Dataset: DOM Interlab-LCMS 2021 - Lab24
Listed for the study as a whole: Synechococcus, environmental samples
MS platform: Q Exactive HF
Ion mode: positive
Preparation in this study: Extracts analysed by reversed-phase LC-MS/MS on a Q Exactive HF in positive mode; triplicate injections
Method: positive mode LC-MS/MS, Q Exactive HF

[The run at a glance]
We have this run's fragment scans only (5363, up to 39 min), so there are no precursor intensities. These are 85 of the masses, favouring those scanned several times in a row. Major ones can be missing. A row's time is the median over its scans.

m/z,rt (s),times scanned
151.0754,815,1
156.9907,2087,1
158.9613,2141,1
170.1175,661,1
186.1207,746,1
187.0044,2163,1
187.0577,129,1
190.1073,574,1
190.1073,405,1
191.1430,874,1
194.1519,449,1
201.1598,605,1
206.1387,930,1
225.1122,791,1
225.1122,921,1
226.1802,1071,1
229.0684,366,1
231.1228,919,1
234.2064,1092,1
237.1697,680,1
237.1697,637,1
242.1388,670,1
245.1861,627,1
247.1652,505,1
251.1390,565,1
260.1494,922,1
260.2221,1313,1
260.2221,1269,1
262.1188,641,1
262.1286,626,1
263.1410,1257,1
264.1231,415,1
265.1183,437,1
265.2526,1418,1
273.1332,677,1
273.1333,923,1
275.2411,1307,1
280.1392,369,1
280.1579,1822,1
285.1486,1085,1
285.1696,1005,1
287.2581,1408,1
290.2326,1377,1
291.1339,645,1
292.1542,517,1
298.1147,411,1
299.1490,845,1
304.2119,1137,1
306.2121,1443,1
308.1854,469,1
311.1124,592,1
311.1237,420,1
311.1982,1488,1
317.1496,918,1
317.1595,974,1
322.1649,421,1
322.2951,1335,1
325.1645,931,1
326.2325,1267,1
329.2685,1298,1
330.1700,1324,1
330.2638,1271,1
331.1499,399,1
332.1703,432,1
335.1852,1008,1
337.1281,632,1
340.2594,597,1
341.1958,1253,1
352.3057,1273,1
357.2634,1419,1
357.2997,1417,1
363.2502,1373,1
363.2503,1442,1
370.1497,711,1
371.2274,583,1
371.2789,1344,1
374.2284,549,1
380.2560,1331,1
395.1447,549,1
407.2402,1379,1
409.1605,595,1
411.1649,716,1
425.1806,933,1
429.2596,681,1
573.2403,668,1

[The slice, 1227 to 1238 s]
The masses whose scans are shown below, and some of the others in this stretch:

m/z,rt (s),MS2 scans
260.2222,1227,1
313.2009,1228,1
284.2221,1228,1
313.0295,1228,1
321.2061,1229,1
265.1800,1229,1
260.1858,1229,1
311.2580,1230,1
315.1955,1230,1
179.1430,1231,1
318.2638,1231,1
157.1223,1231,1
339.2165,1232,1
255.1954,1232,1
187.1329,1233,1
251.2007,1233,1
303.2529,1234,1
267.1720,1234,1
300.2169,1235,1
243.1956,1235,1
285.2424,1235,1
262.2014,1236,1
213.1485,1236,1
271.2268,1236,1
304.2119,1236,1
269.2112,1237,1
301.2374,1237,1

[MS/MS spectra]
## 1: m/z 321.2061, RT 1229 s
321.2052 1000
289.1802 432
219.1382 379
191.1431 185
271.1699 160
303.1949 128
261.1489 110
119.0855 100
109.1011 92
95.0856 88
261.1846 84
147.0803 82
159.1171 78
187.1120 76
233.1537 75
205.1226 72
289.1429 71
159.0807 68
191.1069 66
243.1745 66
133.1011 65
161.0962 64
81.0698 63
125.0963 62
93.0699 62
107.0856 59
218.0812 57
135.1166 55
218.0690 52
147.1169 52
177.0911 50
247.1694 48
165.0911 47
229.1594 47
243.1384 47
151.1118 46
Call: The ion is C19H29O4+.
Fragment ions: m/z 81.0698 C6H9+; m/z 93.0699 C7H9+; m/z 95.0856 C7H11+; m/z 107.0856 C8H11+; m/z 109.1011 C8H13+; m/z 119.0855 C9H11+; m/z 125.0963 C8H13O+ loss of C11H16O3; m/z 133.1011 C10H13+ loss of C9H16O4; m/z 135.1166 C10H15+ loss of C9H14O4; m/z 147.0803 C10H11O+ loss of C9H18O3; m/z 147.1169 C11H15+ loss of C8H14O4; m/z 151.1118 C10H15O+ loss of C9H14O3; m/z 159.0807 C11H11O+ loss of C8H18O3; m/z 159.1171 C12H15+ loss of C7H14O4; m/z 161.0962 C11H13O+ loss of C8H16O3; m/z 165.0911 C10H13O2+ loss of C9H16O2; m/z 177.0911 C11H13O2+ loss of C8H16O2; m/z 187.1120 C13H15O+ loss of C6H14O3; m/z 191.1069 C12H15O2+ loss of C7H14O2; m/z 191.1431 C13H19O+ loss of C6H10O3; m/z 205.1226 C13H17O2+ loss of C6H12O2; m/z 219.1382 C14H19O2+ loss of C5H10O2; m/z 229.1594 C16H21O+ loss of C3H8O3; m/z 233.1537 C15H21O2+ loss of C4H8O2; m/z 243.1384 C16H19O2+; m/z 243.1745 C17H23O+ loss of C2H6O3; m/z 247.1694 C16H23O2+ loss of C3H6O2; m/z 261.1489 C16H21O3+ loss of C3H8O; m/z 261.1846 C17H25O2+ loss of C2H4O2; m/z 271.1699 C18H23O2+; m/z 289.1802 C18H25O3+ loss of CH4O; m/z 303.1949 C19H27O3+ loss of H2O; m/z 321.2052 precursor

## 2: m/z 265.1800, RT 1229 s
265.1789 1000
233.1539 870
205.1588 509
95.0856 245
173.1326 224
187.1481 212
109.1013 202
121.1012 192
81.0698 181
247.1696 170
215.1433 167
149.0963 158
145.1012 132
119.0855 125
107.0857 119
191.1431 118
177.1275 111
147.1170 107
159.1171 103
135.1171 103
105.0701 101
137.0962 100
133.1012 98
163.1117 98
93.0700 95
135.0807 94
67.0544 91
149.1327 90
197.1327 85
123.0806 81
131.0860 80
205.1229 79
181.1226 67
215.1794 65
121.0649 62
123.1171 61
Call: The ion is C16H25O3+.
Fragment ions: m/z 67.0544 C5H7+ loss of C11H18O3; m/z 81.0698 C6H9+ loss of C10H16O3; m/z 93.0700 C7H9+ loss of C9H16O3; m/z 95.0856 C7H11+ loss of C9H14O3; m/z 105.0701 C8H9+ loss of C8H16O3; m/z 107.0857 C8H11+ loss of C8H14O3; m/z 109.1013 C8H13+ loss of C8H12O3; m/z 119.0855 C9H11+ loss of C7H14O3; m/z 121.0649 C8H9O+ loss of C8H16O2; m/z 121.1012 C9H13+ loss of C7H12O3; m/z 123.0806 C8H11O+ loss of C8H14O2; m/z 123.1171 C9H15+ loss of C7H10O3; m/z 131.0860 C10H11+ loss of C6H14O3; m/z 133.1012 C10H13+ loss of C6H12O3; m/z 135.0807 C9H11O+ loss of C7H14O2; m/z 135.1171 C10H15+ loss of C6H10O3; m/z 137.0962 C9H13O+ loss of C7H12O2; m/z 145.1012 C11H13+ loss of C5H12O3; m/z 147.1170 C11H15+ loss of C5H10O3; m/z 149.0963 C10H13O+ loss of C6H12O2; m/z 149.1327 C11H17+ loss of C5H8O3; m/z 159.1171 C12H15+ loss of C4H10O3; m/z 163.1117 C11H15O+ loss of C5H10O2; m/z 173.1326 C13H17+ loss of C3H8O3; m/z 177.1275 C12H17O+ loss of C4H8O2; m/z 181.1226 C11H17O2+ loss of C5H8O; m/z 187.1481 C14H19+ loss of C2H6O3; m/z 191.1431 C13H19O+ loss of C3H6O2; m/z 197.1327 C15H17+; m/z 205.1229 C13H17O2+ loss of C3H8O; m/z 205.1588 C14H21O+ loss of C2H4O2; m/z 215.1433 C15H19O+; m/z 233.1539 C15H21O2+ loss of CH4O; m/z 247.1696 C16H23O2+ loss of H2O; m/z 265.1789 precursor

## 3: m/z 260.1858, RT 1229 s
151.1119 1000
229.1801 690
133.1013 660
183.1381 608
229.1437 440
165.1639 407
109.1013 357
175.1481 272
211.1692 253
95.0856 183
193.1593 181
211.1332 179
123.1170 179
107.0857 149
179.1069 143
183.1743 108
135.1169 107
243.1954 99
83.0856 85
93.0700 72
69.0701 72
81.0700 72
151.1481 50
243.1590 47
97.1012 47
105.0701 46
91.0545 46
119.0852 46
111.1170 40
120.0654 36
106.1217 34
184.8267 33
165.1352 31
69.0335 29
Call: The ion is C13H26NO4+.
Fragment ions: m/z 69.0701 C5H9+ loss of C8H17NO4; m/z 81.0700 C6H9+ loss of C7H17NO4; m/z 83.0856 C6H11+ loss of C7H15NO4; m/z 91.0545 C7H7+; m/z 93.0700 C7H9+; m/z 95.0856 C7H11+ loss of C6H15NO4; m/z 97.1012 C7H13+ loss of C6H13NO4; m/z 105.0701 C8H9+; m/z 107.0857 C8H11+; m/z 109.1013 C8H13+ loss of C5H13NO4; m/z 119.0852 C9H11+; m/z 123.1170 C9H15+ loss of C4H11NO4; m/z 133.1013 C10H13+; m/z 135.1169 C10H15+; m/z 151.1119 C10H15O+; m/z 151.1481 C11H19+ loss of C2H7NO4; m/z 165.1639 C12H21+ loss of CH5NO4; m/z 179.1069 C11H15O2+; m/z 183.1381 C11H19O2+ loss of C2H7NO2; m/z 183.1743 C12H23O+ loss of CH3NO3; m/z 211.1332 C12H19O3+; m/z 229.1437 C12H21O4+ loss of CH5N; m/z 243.1590 C13H23O4+ loss of NH3

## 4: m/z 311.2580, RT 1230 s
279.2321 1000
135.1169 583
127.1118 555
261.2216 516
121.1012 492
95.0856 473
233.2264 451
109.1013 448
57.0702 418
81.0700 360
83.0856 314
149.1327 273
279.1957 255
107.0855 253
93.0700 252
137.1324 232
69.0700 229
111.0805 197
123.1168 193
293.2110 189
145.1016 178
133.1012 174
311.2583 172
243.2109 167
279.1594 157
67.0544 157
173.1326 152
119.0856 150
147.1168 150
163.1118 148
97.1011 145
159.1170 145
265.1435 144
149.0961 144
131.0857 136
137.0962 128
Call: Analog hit: 8-hydroxy-8-(3-octyloxiran-2-yl)octanoic acid | CCCCCCCCC1OC1C(O)CCCCCCC(=O)O | [M+H-H2O]+ | delta +14.0157 | +CH2. That gives C19H35O3+. The scaffold is a hypothesis.
Fragment ions: m/z 57.0702 C4H9+; m/z 67.0544 C5H7+; m/z 69.0700 C5H9+; m/z 81.0700 C6H9+; m/z 83.0856 C6H11+; m/z 93.0700 C7H9+; m/z 95.0856 C7H11+; m/z 97.1011 C7H13+; m/z 107.0855 C8H11+; m/z 109.1013 C8H13+; m/z 111.0805 C7H11O+; m/z 119.0856 C9H11+; m/z 121.1012 C9H13+ loss of C10H22O3; m/z 123.1168 C9H15+ loss of C10H20O3; m/z 131.0857 C10H11+; m/z 133.1012 C10H13+; m/z 135.1169 C10H15+ loss of C9H20O3; m/z 137.0962 C9H13O+ loss of C10H22O2; m/z 137.1324 C10H17+ loss of C9H18O3; m/z 145.1016 C11H13+; m/z 147.1168 C11H15+; m/z 149.0961 C10H13O+; m/z 149.1327 C11H17+ loss of C8H18O3; m/z 159.1170 C12H15+; m/z 163.1118 C11H15O+; m/z 233.2264 C17H29+ loss of C2H6O3; m/z 243.2109 C18H27+; m/z 261.2216 C18H29O+; m/z 279.2321 C18H31O2+ loss of CH4O; m/z 311.2583 precursor

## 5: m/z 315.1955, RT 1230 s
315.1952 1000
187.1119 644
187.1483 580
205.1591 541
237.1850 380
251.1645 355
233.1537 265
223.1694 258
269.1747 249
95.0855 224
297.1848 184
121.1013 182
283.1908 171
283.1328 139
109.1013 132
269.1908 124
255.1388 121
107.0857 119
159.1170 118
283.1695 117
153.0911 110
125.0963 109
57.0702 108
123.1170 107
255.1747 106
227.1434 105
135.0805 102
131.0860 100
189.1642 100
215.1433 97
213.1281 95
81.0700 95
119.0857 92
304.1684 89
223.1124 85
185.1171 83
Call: The ion is C20H27O3+.
Fragment ions: m/z 57.0702 C4H9+; m/z 81.0700 C6H9+; m/z 95.0855 C7H11+; m/z 107.0857 C8H11+; m/z 109.1013 C8H13+; m/z 119.0857 C9H11+ loss of C11H16O3; m/z 121.1013 C9H13+ loss of C11H14O3; m/z 123.1170 C9H15+ loss of C11H12O3; m/z 125.0963 C8H13O+ loss of C12H14O2; m/z 131.0860 C10H11+ loss of C10H16O3; m/z 135.0805 C9H11O+ loss of C11H16O2; m/z 153.0911 C9H13O2+ loss of C11H14O; m/z 159.1170 C12H15+ loss of C8H12O3; m/z 185.1171 C10H17O3+ loss of C10H10; m/z 187.1119 C13H15O+ loss of C7H12O2; m/z 187.1483 C14H19+ loss of C6H8O3; m/z 189.1642 C14H21+ loss of C6H6O3; m/z 205.1591 C14H21O+ loss of C6H6O2; m/z 213.1281 C15H17O+ loss of C5H10O2; m/z 215.1433 C15H19O+ loss of C5H8O2; m/z 223.1694 C14H23O2+ loss of C6H4O; m/z 227.1434 C16H19O+ loss of C4H8O2; m/z 233.1537 C15H21O2+ loss of C5H6O; m/z 251.1645 C15H23O3+ loss of C5H4; m/z 255.1388 C17H19O2+ loss of C3H8O; m/z 255.1747 C18H23O+ loss of C2H4O2; m/z 269.1908 C19H25O+ loss of CH2O2; m/z 283.1695 C19H23O2+ loss of CH4O; m/z 297.1848 C20H25O2+ loss of H2O; m/z 315.1952 precursor

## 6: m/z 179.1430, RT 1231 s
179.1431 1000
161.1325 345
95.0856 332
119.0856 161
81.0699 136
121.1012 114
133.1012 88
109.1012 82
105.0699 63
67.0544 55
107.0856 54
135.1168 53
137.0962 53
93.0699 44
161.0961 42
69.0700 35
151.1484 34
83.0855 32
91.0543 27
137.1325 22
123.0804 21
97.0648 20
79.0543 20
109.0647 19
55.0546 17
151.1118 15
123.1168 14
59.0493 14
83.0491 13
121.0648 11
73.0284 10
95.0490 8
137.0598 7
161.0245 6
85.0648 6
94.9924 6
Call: Level 3: related to the [M+H-2H2O]+ ion of 10-Hydroxydecanoic acid, O=C(O)CCCCCCCCCO, with +C2H2 (+26.0157 Da). Ion formula C12H19O+. Reads as C2H2 more (two carbons and a double bond). The scaffold is a hypothesis.
Fragment ions: m/z 55.0546 C4H7+ loss of C8H12O; m/z 59.0493 C3H7O+ loss of C9H12; m/z 67.0544 C5H7+ loss of C7H12O; m/z 69.0700 C5H9+ loss of C7H10O; m/z 79.0543 C6H7+ loss of C6H12O; m/z 81.0699 C6H9+ loss of C6H10O; m/z 83.0491 C5H7O+ loss of C7H12; m/z 83.0855 C6H11+ loss of C6H8O; m/z 85.0648 C5H9O+ loss of C7H10; m/z 91.0543 C7H7+ loss of C5H12O; m/z 93.0699 C7H9+ loss of C5H10O; m/z 95.0490 C6H7O+ loss of C6H12; m/z 95.0856 C7H11+ loss of C5H8O; m/z 97.0648 C6H9O+ loss of C6H10; m/z 105.0699 C8H9+ loss of C4H10O; m/z 107.0856 C8H11+ loss of C4H8O; m/z 109.0647 C7H9O+ loss of C5H10; m/z 109.1012 C8H13+ loss of C4H6O; m/z 119.0856 C9H11+ loss of C3H8O; m/z 121.0648 C8H9O+ loss of C4H10; m/z 121.1012 C9H13+ loss of C3H6O; m/z 123.0804 C8H11O+ loss of C4H8; m/z 133.1012 C10H13+ loss of C2H6O; m/z 135.1168 C10H15+ loss of C2H4O; m/z 137.0962 C9H13O+ loss of C3H6; m/z 137.1325 C10H17+ loss of C2H2O; m/z 151.1118 C10H15O+ loss of C2H4; m/z 161.1325 C12H17+ loss of H2O; m/z 179.1431 precursor

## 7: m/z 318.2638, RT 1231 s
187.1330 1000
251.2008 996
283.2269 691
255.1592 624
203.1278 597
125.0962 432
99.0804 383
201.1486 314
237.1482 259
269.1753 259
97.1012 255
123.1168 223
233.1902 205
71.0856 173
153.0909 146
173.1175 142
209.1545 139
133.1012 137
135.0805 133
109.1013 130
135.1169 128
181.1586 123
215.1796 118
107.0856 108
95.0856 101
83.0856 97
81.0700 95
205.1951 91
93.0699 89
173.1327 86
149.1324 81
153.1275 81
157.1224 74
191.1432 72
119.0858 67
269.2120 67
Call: C17H36NO4+; most likely C17H32O4 as [M+NH4]+. No structure assigned.
Fragment ions: m/z 71.0856 C5H11+; m/z 81.0700 C6H9+; m/z 83.0856 C6H11+; m/z 93.0699 C7H9+; m/z 95.0856 C7H11+; m/z 97.1012 C7H13+; m/z 99.0804 C6H11O+; m/z 107.0856 C8H11+; m/z 109.1013 C8H13+; m/z 119.0858 C9H11+; m/z 123.1168 C9H15+; m/z 125.0962 C8H13O+; m/z 133.1012 C10H13+; m/z 135.0805 C9H11O+; m/z 135.1169 C10H15+; m/z 149.1324 C11H17+; m/z 153.0909 C9H13O2+; m/z 153.1275 C10H17O+; m/z 157.1224 C9H17O2+ loss of C8H19NO2; m/z 173.1175 C9H17O3+ loss of C8H19NO; m/z 173.1327 C13H17+; m/z 187.1330 C10H19O3+ loss of C7H17NO; m/z 201.1486 C11H21O3+ loss of C6H15NO; m/z 203.1278 C10H19O4+ loss of C7H17N; m/z 205.1951 C15H25+; m/z 215.1796 C16H23+; m/z 233.1902 C16H25O+; m/z 251.2008 C16H27O2+; m/z 269.2120 C16H29O3+; m/z 283.2269 C17H31O3+ loss of H2O + NH3

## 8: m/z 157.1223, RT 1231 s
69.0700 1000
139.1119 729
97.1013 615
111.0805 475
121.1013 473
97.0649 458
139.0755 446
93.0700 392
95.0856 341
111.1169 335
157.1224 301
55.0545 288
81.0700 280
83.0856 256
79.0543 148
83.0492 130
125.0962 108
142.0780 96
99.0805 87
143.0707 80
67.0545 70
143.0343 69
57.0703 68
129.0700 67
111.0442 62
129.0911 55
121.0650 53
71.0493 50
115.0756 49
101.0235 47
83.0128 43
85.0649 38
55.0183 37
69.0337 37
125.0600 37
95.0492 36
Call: C9H17O2+; most likely C9H16O2 as [M+H]+. No structure assigned. Likely class: Lactones.
Possible structures for C9H16O2 [M+H]+ (probability): Hept-trans-2-en-1-yl acetate, CCCCC=CCOC(C)=O: 0.03; hex-2-en-1-yl propanoate, CCCC=CCOC(=O)CC: 0.03; Delta-nonalactone, CCCCC1CCCC(=O)O1: 0.03; Allyl hexanoate, C=CCOC(=O)CCCCC: 0.03; something else: 0.88
Fragment ions: m/z 55.0545 C4H7+ loss of C5H10O2; m/z 57.0703 C4H9+ loss of C5H8O2; m/z 67.0545 C5H7+ loss of C4H10O2; m/z 69.0700 C5H9+ loss of C4H8O2; m/z 71.0493 C4H7O+ loss of C5H10O; m/z 79.0543 C6H7+; m/z 81.0700 C6H9+ loss of C3H8O2; m/z 83.0492 C5H7O+ loss of C4H10O; m/z 83.0856 C6H11+ loss of C3H6O2; m/z 93.0700 C7H9+; m/z 95.0856 C7H11+ loss of C2H6O2; m/z 97.0649 C6H9O+ loss of C3H8O; m/z 97.1013 C7H13+ loss of C2H4O2; m/z 99.0805 C6H11O+ loss of C3H6O; m/z 111.0805 C7H11O+ loss of C2H6O; m/z 111.1169 C8H15+ loss of CH2O2; m/z 115.0756 C6H11O2+ loss of C3H6; m/z 121.1013 C9H13+ loss of 2 H2O; m/z 125.0962 C8H13O+ loss of CH4O; m/z 129.0911 C7H13O2+ loss of C2H4; m/z 139.1119 C9H15O+ loss of H2O; m/z 157.1224 precursor

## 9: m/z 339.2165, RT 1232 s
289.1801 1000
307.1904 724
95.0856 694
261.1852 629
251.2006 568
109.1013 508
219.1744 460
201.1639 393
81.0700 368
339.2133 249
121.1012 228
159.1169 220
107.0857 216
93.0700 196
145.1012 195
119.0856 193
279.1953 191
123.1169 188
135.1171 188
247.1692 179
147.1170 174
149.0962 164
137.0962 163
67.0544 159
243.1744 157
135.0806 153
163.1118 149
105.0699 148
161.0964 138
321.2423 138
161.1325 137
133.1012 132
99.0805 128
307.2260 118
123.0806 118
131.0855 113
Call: The ion is C19H31O5+.
Fragment ions: m/z 67.0544 C5H7+; m/z 81.0700 C6H9+; m/z 93.0700 C7H9+; m/z 95.0856 C7H11+; m/z 99.0805 C6H11O+; m/z 105.0699 C8H9+; m/z 107.0857 C8H11+; m/z 109.1013 C8H13+; m/z 119.0856 C9H11+; m/z 121.1012 C9H13+; m/z 123.0806 C8H11O+; m/z 123.1169 C9H15+; m/z 131.0855 C10H11+; m/z 133.1012 C10H13+; m/z 135.0806 C9H11O+; m/z 135.1171 C10H15+; m/z 137.0962 C9H13O+; m/z 145.1012 C11H13+ loss of C8H18O5; m/z 147.1170 C11H15+ loss of C8H16O5; m/z 149.0962 C10H13O+ loss of C9H18O4; m/z 159.1169 C12H15+ loss of C7H16O5; m/z 161.0964 C11H13O+ loss of C8H18O4; m/z 161.1325 C12H17+ loss of C7H14O5; m/z 163.1118 C11H15O+ loss of C8H16O4; m/z 201.1639 C15H21+ loss of C4H10O5; m/z 219.1744 C15H23O+ loss of C4H8O4; m/z 243.1744 C17H23O+; m/z 247.1692 C16H23O2+ loss of C3H8O3; m/z 251.2006 C16H27O2+ loss of C3H4O3; m/z 261.1852 C17H25O2+ loss of C2H6O3; m/z 279.1953 C17H27O3+ loss of C2H4O2; m/z 289.1801 C18H25O3+; m/z 307.1904 C18H27O4+ loss of CH4O; m/z 339.2133 precursor

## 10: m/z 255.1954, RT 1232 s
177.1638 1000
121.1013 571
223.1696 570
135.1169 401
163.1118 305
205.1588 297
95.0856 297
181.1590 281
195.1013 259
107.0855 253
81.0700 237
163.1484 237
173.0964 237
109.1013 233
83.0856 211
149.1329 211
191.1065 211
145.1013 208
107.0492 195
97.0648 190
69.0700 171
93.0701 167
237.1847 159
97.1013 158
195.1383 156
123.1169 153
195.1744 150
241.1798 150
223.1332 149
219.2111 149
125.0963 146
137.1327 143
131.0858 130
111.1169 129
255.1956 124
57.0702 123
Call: The ion is C15H27O3+.
Fragment ions: m/z 57.0702 C4H9+ loss of C11H18O3; m/z 69.0700 C5H9+ loss of C10H18O3; m/z 81.0700 C6H9+ loss of C9H18O3; m/z 83.0856 C6H11+ loss of C9H16O3; m/z 93.0701 C7H9+ loss of C8H18O3; m/z 95.0856 C7H11+ loss of C8H16O3; m/z 97.0648 C6H9O+ loss of C9H18O2; m/z 97.1013 C7H13+ loss of C8H14O3; m/z 107.0492 C7H7O+; m/z 107.0855 C8H11+ loss of C7H16O3; m/z 109.1013 C8H13+ loss of C7H14O3; m/z 111.1169 C8H15+ loss of C7H12O3; m/z 121.1013 C9H13+ loss of C6H14O3; m/z 123.1169 C9H15+ loss of C6H12O3; m/z 125.0963 C8H13O+ loss of C7H14O2; m/z 131.0858 C10H11+; m/z 135.1169 C10H15+ loss of C5H12O3; m/z 137.1327 C10H17+ loss of C5H10O3; m/z 149.1329 C11H17+ loss of C4H10O3; m/z 163.1484 C12H19+ loss of C3H8O3; m/z 177.1638 C13H21+ loss of C2H6O3; m/z 181.1590 C12H21O+ loss of C3H6O2; m/z 195.1383 C12H19O2+ loss of C3H8O; m/z 195.1744 C13H23O+ loss of C2H4O2; m/z 205.1588 C14H21O+; m/z 223.1696 C14H23O2+ loss of CH4O; m/z 237.1847 C15H25O2+ loss of H2O; m/z 241.1798 C14H25O3+ loss of CH2; m/z 255.1956 precursor

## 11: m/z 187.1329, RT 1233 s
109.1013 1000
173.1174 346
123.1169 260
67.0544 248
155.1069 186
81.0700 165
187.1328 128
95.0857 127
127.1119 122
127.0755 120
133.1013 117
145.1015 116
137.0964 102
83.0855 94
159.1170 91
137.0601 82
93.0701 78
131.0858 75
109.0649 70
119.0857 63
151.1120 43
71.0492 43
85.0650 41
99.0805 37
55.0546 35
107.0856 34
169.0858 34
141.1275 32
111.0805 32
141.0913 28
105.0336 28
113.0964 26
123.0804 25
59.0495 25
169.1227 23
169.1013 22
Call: The ion is C10H19O3+.
Fragment ions: m/z 67.0544 C5H7+ loss of C5H12O3; m/z 71.0492 C4H7O+ loss of C6H12O2; m/z 81.0700 C6H9+ loss of C4H10O3; m/z 83.0855 C6H11+ loss of C4H8O3; m/z 85.0650 C5H9O+ loss of C5H10O2; m/z 93.0701 C7H9+; m/z 95.0857 C7H11+ loss of C3H8O3; m/z 109.0649 C7H9O+; m/z 109.1013 C8H13+ loss of C2H6O3; m/z 119.0857 C9H11+; m/z 123.1169 C9H15+ loss of CH2O2 + H2O; m/z 127.0755 C7H11O2+ loss of C3H8O; m/z 127.1119 C8H15O+ loss of C2H4O2; m/z 133.1013 C10H13+ loss of 3 H2O; m/z 137.0964 C9H13O+; m/z 151.1120 C10H15O+ loss of 2 H2O; m/z 155.1069 C9H15O2+ loss of CH4O; m/z 173.1174 C9H17O3+ loss of CH2; m/z 187.1328 precursor

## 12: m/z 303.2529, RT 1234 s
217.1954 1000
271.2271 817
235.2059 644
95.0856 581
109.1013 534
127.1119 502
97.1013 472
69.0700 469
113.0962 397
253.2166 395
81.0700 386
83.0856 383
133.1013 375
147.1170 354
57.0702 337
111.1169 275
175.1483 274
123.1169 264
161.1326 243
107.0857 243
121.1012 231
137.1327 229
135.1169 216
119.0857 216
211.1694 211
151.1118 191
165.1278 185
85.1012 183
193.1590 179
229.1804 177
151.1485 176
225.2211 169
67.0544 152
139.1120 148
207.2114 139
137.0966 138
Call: C17H35O4+; most likely C17H34O4 as [M+H]+. No structure assigned.
Possible structures for C17H34O4 [M+H]+ (probability): methyl 10,16-dihydroxyhexadecanoate, COC(=O)CCCCCCCCC(O)CCCCCCO: 0.28; methyl 9,16-dihydroxyhexadecanoate, COC(=O)CCCCCCCC(O)CCCCCCCO: 0.14; methyl 7,16-dihydroxyhexadecanoate, COC(=O)CCCCCC(O)CCCCCCCCCO: 0.04; methyl 8,16-dihydroxyhexadecanoate, COC(=O)CCCCCCC(O)CCCCCCCCO: 0.03; something else: 0.51
Fragment ions: m/z 57.0702 C4H9+; m/z 67.0544 C5H7+; m/z 69.0700 C5H9+; m/z 81.0700 C6H9+; m/z 83.0856 C6H11+; m/z 85.1012 C6H13+; m/z 95.0856 C7H11+; m/z 97.1013 C7H13+; m/z 107.0857 C8H11+; m/z 109.1013 C8H13+; m/z 111.1169 C8H15+ loss of C9H20O4; m/z 113.0962 C7H13O+ loss of C10H22O3; m/z 119.0857 C9H11+; m/z 121.1012 C9H13+; m/z 123.1169 C9H15+; m/z 127.1119 C8H15O+ loss of C9H20O3; m/z 133.1013 C10H13+; m/z 135.1169 C10H15+; m/z 137.0966 C9H13O+; m/z 137.1327 C10H17+; m/z 139.1120 C9H15O+; m/z 147.1170 C11H15+; m/z 151.1118 C10H15O+; m/z 151.1485 C11H19+; m/z 161.1326 C12H17+; m/z 165.1278 C11H17O+; m/z 207.2114 C15H27+; m/z 217.1954 C16H25+; m/z 225.2211 C15H29O+ loss of C2H6O3; m/z 229.1804 C13H25O3+ loss of C4H10O; m/z 235.2059 C16H27O+; m/z 253.2166 C16H29O2+; m/z 271.2271 C16H31O3+ loss of CH4O

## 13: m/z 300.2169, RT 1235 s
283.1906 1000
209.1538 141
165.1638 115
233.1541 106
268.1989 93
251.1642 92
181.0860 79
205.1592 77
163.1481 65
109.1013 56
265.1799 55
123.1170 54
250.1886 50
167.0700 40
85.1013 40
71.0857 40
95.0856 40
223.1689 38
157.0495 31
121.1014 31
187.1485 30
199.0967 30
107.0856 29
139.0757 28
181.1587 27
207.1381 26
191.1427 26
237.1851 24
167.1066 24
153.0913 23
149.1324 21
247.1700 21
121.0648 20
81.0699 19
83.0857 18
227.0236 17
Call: The ion is C16H30NO4+.
Fragment ions: m/z 109.1013 C8H13+ loss of C8H17NO4; m/z 123.1170 C9H15+ loss of C7H15NO4; m/z 163.1481 C12H19+ loss of C4H11NO4; m/z 165.1638 C12H21+ loss of C4H9NO4; m/z 205.1592 C14H21O+; m/z 209.1538 C13H21O2+ loss of C3H9NO2; m/z 233.1541 C15H21O2+; m/z 251.1642 C15H23O3+; m/z 265.1799 C16H25O3+ loss of H2O + NH3; m/z 283.1906 C16H27O4+ loss of NH3

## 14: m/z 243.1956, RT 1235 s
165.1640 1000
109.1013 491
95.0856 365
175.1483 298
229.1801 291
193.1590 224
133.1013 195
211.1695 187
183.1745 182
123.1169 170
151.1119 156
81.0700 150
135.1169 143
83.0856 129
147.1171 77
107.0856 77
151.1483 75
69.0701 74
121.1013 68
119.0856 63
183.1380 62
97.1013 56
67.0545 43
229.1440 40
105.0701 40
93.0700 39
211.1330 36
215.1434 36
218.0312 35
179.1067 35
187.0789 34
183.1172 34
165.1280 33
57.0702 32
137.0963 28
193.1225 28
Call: C14H27O3+; most likely C14H26O3 as [M+H]+. No structure assigned.
Possible structures for C14H26O3 [M+H]+ (probability): methyl 11-oxotridecanoate, CCC(=O)CCCCCCCCCC(=O)OC: 0.13; something else: 0.87
Fragment ions: m/z 67.0545 C5H7+ loss of C9H20O3; m/z 69.0701 C5H9+ loss of C9H18O3; m/z 81.0700 C6H9+ loss of C8H18O3; m/z 83.0856 C6H11+ loss of C8H16O3; m/z 95.0856 C7H11+ loss of C7H16O3; m/z 97.1013 C7H13+ loss of C7H14O3; m/z 105.0701 C8H9+; m/z 107.0856 C8H11+; m/z 109.1013 C8H13+ loss of C6H14O3; m/z 119.0856 C9H11+; m/z 121.1013 C9H13+; m/z 123.1169 C9H15+ loss of C5H12O3; m/z 133.1013 C10H13+; m/z 147.1171 C11H15+; m/z 151.1483 C11H19+ loss of C3H8O3; m/z 165.1640 C12H21+ loss of C2H6O3; m/z 175.1483 C13H19+; m/z 183.1380 C11H19O2+ loss of C3H8O; m/z 183.1745 C12H23O+ loss of C2H4O2; m/z 193.1590 C13H21O+; m/z 211.1695 C13H23O2+ loss of CH4O; m/z 229.1801 C13H25O3+ loss of CH2

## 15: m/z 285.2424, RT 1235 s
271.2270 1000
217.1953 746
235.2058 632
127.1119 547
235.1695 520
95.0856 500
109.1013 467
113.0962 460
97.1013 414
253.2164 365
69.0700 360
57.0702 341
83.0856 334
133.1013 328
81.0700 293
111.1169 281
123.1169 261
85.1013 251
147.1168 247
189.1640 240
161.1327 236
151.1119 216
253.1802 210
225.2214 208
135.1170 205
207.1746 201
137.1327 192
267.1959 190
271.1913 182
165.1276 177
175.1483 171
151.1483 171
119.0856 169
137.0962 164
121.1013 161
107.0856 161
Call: Comes out with scan 12, and together they fit one molecule, C17H34O4, as [M+H]+ there and [M+H-H2O]+ here. So this ion is probably C17H33O3+.
Fragment ions: m/z 57.0702 C4H9+; m/z 69.0700 C5H9+; m/z 81.0700 C6H9+; m/z 83.0856 C6H11+; m/z 85.1013 C6H13+; m/z 95.0856 C7H11+ loss of C10H22O3; m/z 97.1013 C7H13+ loss of C10H20O3; m/z 107.0856 C8H11+; m/z 109.1013 C8H13+ loss of C9H20O3; m/z 111.1169 C8H15+ loss of C9H18O3; m/z 113.0962 C7H13O+ loss of C10H20O2; m/z 119.0856 C9H11+; m/z 121.1013 C9H13+; m/z 123.1169 C9H15+ loss of C8H18O3; m/z 127.1119 C8H15O+ loss of C9H18O2; m/z 133.1013 C10H13+; m/z 135.1170 C10H15+; m/z 137.0962 C9H13O+; m/z 137.1327 C10H17+ loss of C7H16O3; m/z 147.1168 C11H15+; m/z 151.1119 C10H15O+; m/z 151.1483 C11H19+ loss of C6H14O3; m/z 189.1640 C14H21+; m/z 207.1746 C14H23O+; m/z 217.1953 C16H25+; m/z 225.2214 C15H29O+ loss of C2H4O2; m/z 235.2058 C16H27O+; m/z 253.2164 C16H29O2+ loss of CH4O; m/z 271.2270 C16H31O3+ loss of CH2

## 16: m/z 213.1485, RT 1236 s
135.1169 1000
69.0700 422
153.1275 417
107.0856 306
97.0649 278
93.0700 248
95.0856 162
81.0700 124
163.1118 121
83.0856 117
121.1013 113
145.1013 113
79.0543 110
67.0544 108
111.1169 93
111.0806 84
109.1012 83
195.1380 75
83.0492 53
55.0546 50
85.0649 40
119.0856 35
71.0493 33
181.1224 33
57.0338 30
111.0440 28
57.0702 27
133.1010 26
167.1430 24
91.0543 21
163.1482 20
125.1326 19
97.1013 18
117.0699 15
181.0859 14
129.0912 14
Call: The ion is C12H21O3+.
Fragment ions: m/z 55.0546 C4H7+ loss of C8H14O3; m/z 67.0544 C5H7+ loss of C7H14O3; m/z 69.0700 C5H9+ loss of C7H12O3; m/z 79.0543 C6H7+ loss of C6H14O3; m/z 81.0700 C6H9+ loss of C6H12O3; m/z 83.0492 C5H7O+ loss of C7H14O2; m/z 83.0856 C6H11+ loss of C6H10O3; m/z 93.0700 C7H9+ loss of C5H12O3; m/z 95.0856 C7H11+ loss of C5H10O3; m/z 97.0649 C6H9O+ loss of C6H12O2; m/z 107.0856 C8H11+ loss of C4H10O3; m/z 109.1012 C8H13+ loss of C4H8O3; m/z 111.0806 C7H11O+ loss of C5H10O2; m/z 111.1169 C8H15+ loss of C4H6O3; m/z 121.1013 C9H13+ loss of C3H8O3; m/z 135.1169 C10H15+ loss of C2H6O3; m/z 145.1013 C11H13+; m/z 153.1275 C10H17O+ loss of C2H4O2; m/z 163.1118 C11H15O+; m/z 195.1380 C12H19O2+ loss of H2O

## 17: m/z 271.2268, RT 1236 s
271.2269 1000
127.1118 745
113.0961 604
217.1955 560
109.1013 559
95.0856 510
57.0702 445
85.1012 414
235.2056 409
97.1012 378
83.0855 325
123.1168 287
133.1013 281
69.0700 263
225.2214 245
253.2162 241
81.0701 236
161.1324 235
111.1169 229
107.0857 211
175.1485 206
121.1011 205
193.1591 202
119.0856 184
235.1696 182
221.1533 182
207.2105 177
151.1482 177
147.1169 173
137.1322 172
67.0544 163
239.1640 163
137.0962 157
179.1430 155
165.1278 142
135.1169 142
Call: The ion is C16H31O3+.
Fragment ions: m/z 57.0702 C4H9+; m/z 67.0544 C5H7+; m/z 69.0700 C5H9+; m/z 81.0701 C6H9+ loss of C10H22O3; m/z 83.0855 C6H11+ loss of C10H20O3; m/z 85.1012 C6H13+ loss of C10H18O3; m/z 95.0856 C7H11+ loss of C9H20O3; m/z 97.1012 C7H13+ loss of C9H18O3; m/z 107.0857 C8H11+; m/z 109.1013 C8H13+ loss of C8H18O3; m/z 111.1169 C8H15+ loss of C8H16O3; m/z 113.0961 C7H13O+ loss of C9H18O2; m/z 119.0856 C9H11+; m/z 121.1011 C9H13+; m/z 123.1168 C9H15+ loss of C7H16O3; m/z 127.1118 C8H15O+ loss of C8H16O2; m/z 133.1013 C10H13+; m/z 135.1169 C10H15+; m/z 137.0962 C9H13O+; m/z 137.1322 C10H17+ loss of C6H14O3; m/z 147.1169 C11H15+; m/z 151.1482 C11H19+ loss of C5H12O3; m/z 175.1485 C13H19+; m/z 193.1591 C13H21O+; m/z 207.2105 C15H27+ loss of CH2O2 + H2O; m/z 217.1955 C16H25+ loss of 3 H2O; m/z 225.2214 C15H29O+ loss of CH2O2; m/z 235.2056 C16H27O+ loss of 2 H2O; m/z 253.2162 C16H29O2+ loss of H2O; m/z 271.2269 precursor

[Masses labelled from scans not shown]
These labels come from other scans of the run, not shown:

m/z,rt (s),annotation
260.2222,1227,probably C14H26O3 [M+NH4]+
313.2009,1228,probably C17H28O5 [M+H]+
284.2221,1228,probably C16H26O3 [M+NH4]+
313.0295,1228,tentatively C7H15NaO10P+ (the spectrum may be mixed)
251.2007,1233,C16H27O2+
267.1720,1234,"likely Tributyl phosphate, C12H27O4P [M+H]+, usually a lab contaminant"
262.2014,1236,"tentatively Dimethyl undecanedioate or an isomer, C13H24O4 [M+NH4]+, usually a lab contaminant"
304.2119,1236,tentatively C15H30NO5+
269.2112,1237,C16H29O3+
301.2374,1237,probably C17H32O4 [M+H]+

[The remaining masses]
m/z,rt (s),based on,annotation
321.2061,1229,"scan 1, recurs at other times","C19H29O4+ (perhaps background, or a peak's tail)"
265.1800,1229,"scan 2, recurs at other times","C16H25O3+ (perhaps background, or a peak's tail)"
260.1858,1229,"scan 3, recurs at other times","C13H26NO4+ (perhaps background, or a peak's tail)"
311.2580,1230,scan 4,C19H35O3+
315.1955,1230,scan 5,C20H27O3+
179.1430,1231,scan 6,C12H19O+
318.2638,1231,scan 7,probably C17H32O4 [M+NH4]+
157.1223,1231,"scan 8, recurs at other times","probably C9H16O2 [M+H]+ (perhaps background, or a peak's tail)"
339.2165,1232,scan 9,C19H31O5+
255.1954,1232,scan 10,C15H27O3+
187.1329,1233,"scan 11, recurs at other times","C10H19O3+ (perhaps background, or a peak's tail)"
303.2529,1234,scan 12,probably C17H34O4 [M+H]+
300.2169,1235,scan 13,C16H30NO4+
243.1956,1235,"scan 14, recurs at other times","probably C14H26O3 [M+H]+ (perhaps background, or a peak's tail)"
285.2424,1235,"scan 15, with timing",probably [M+H-H2O]+ of the molecule that gives 303.2529 (C17H34O4)
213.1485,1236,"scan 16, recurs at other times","C12H21O3+ (perhaps background, or a peak's tail)"
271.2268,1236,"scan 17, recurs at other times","C16H31O3+ (perhaps background, or a peak's tail)"

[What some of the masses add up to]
- At 1234 s, 2 masses probably come from one molecule, C17H34O4: 303.2529 [M+H]+ and 285.2424 [M+H-H2O]+.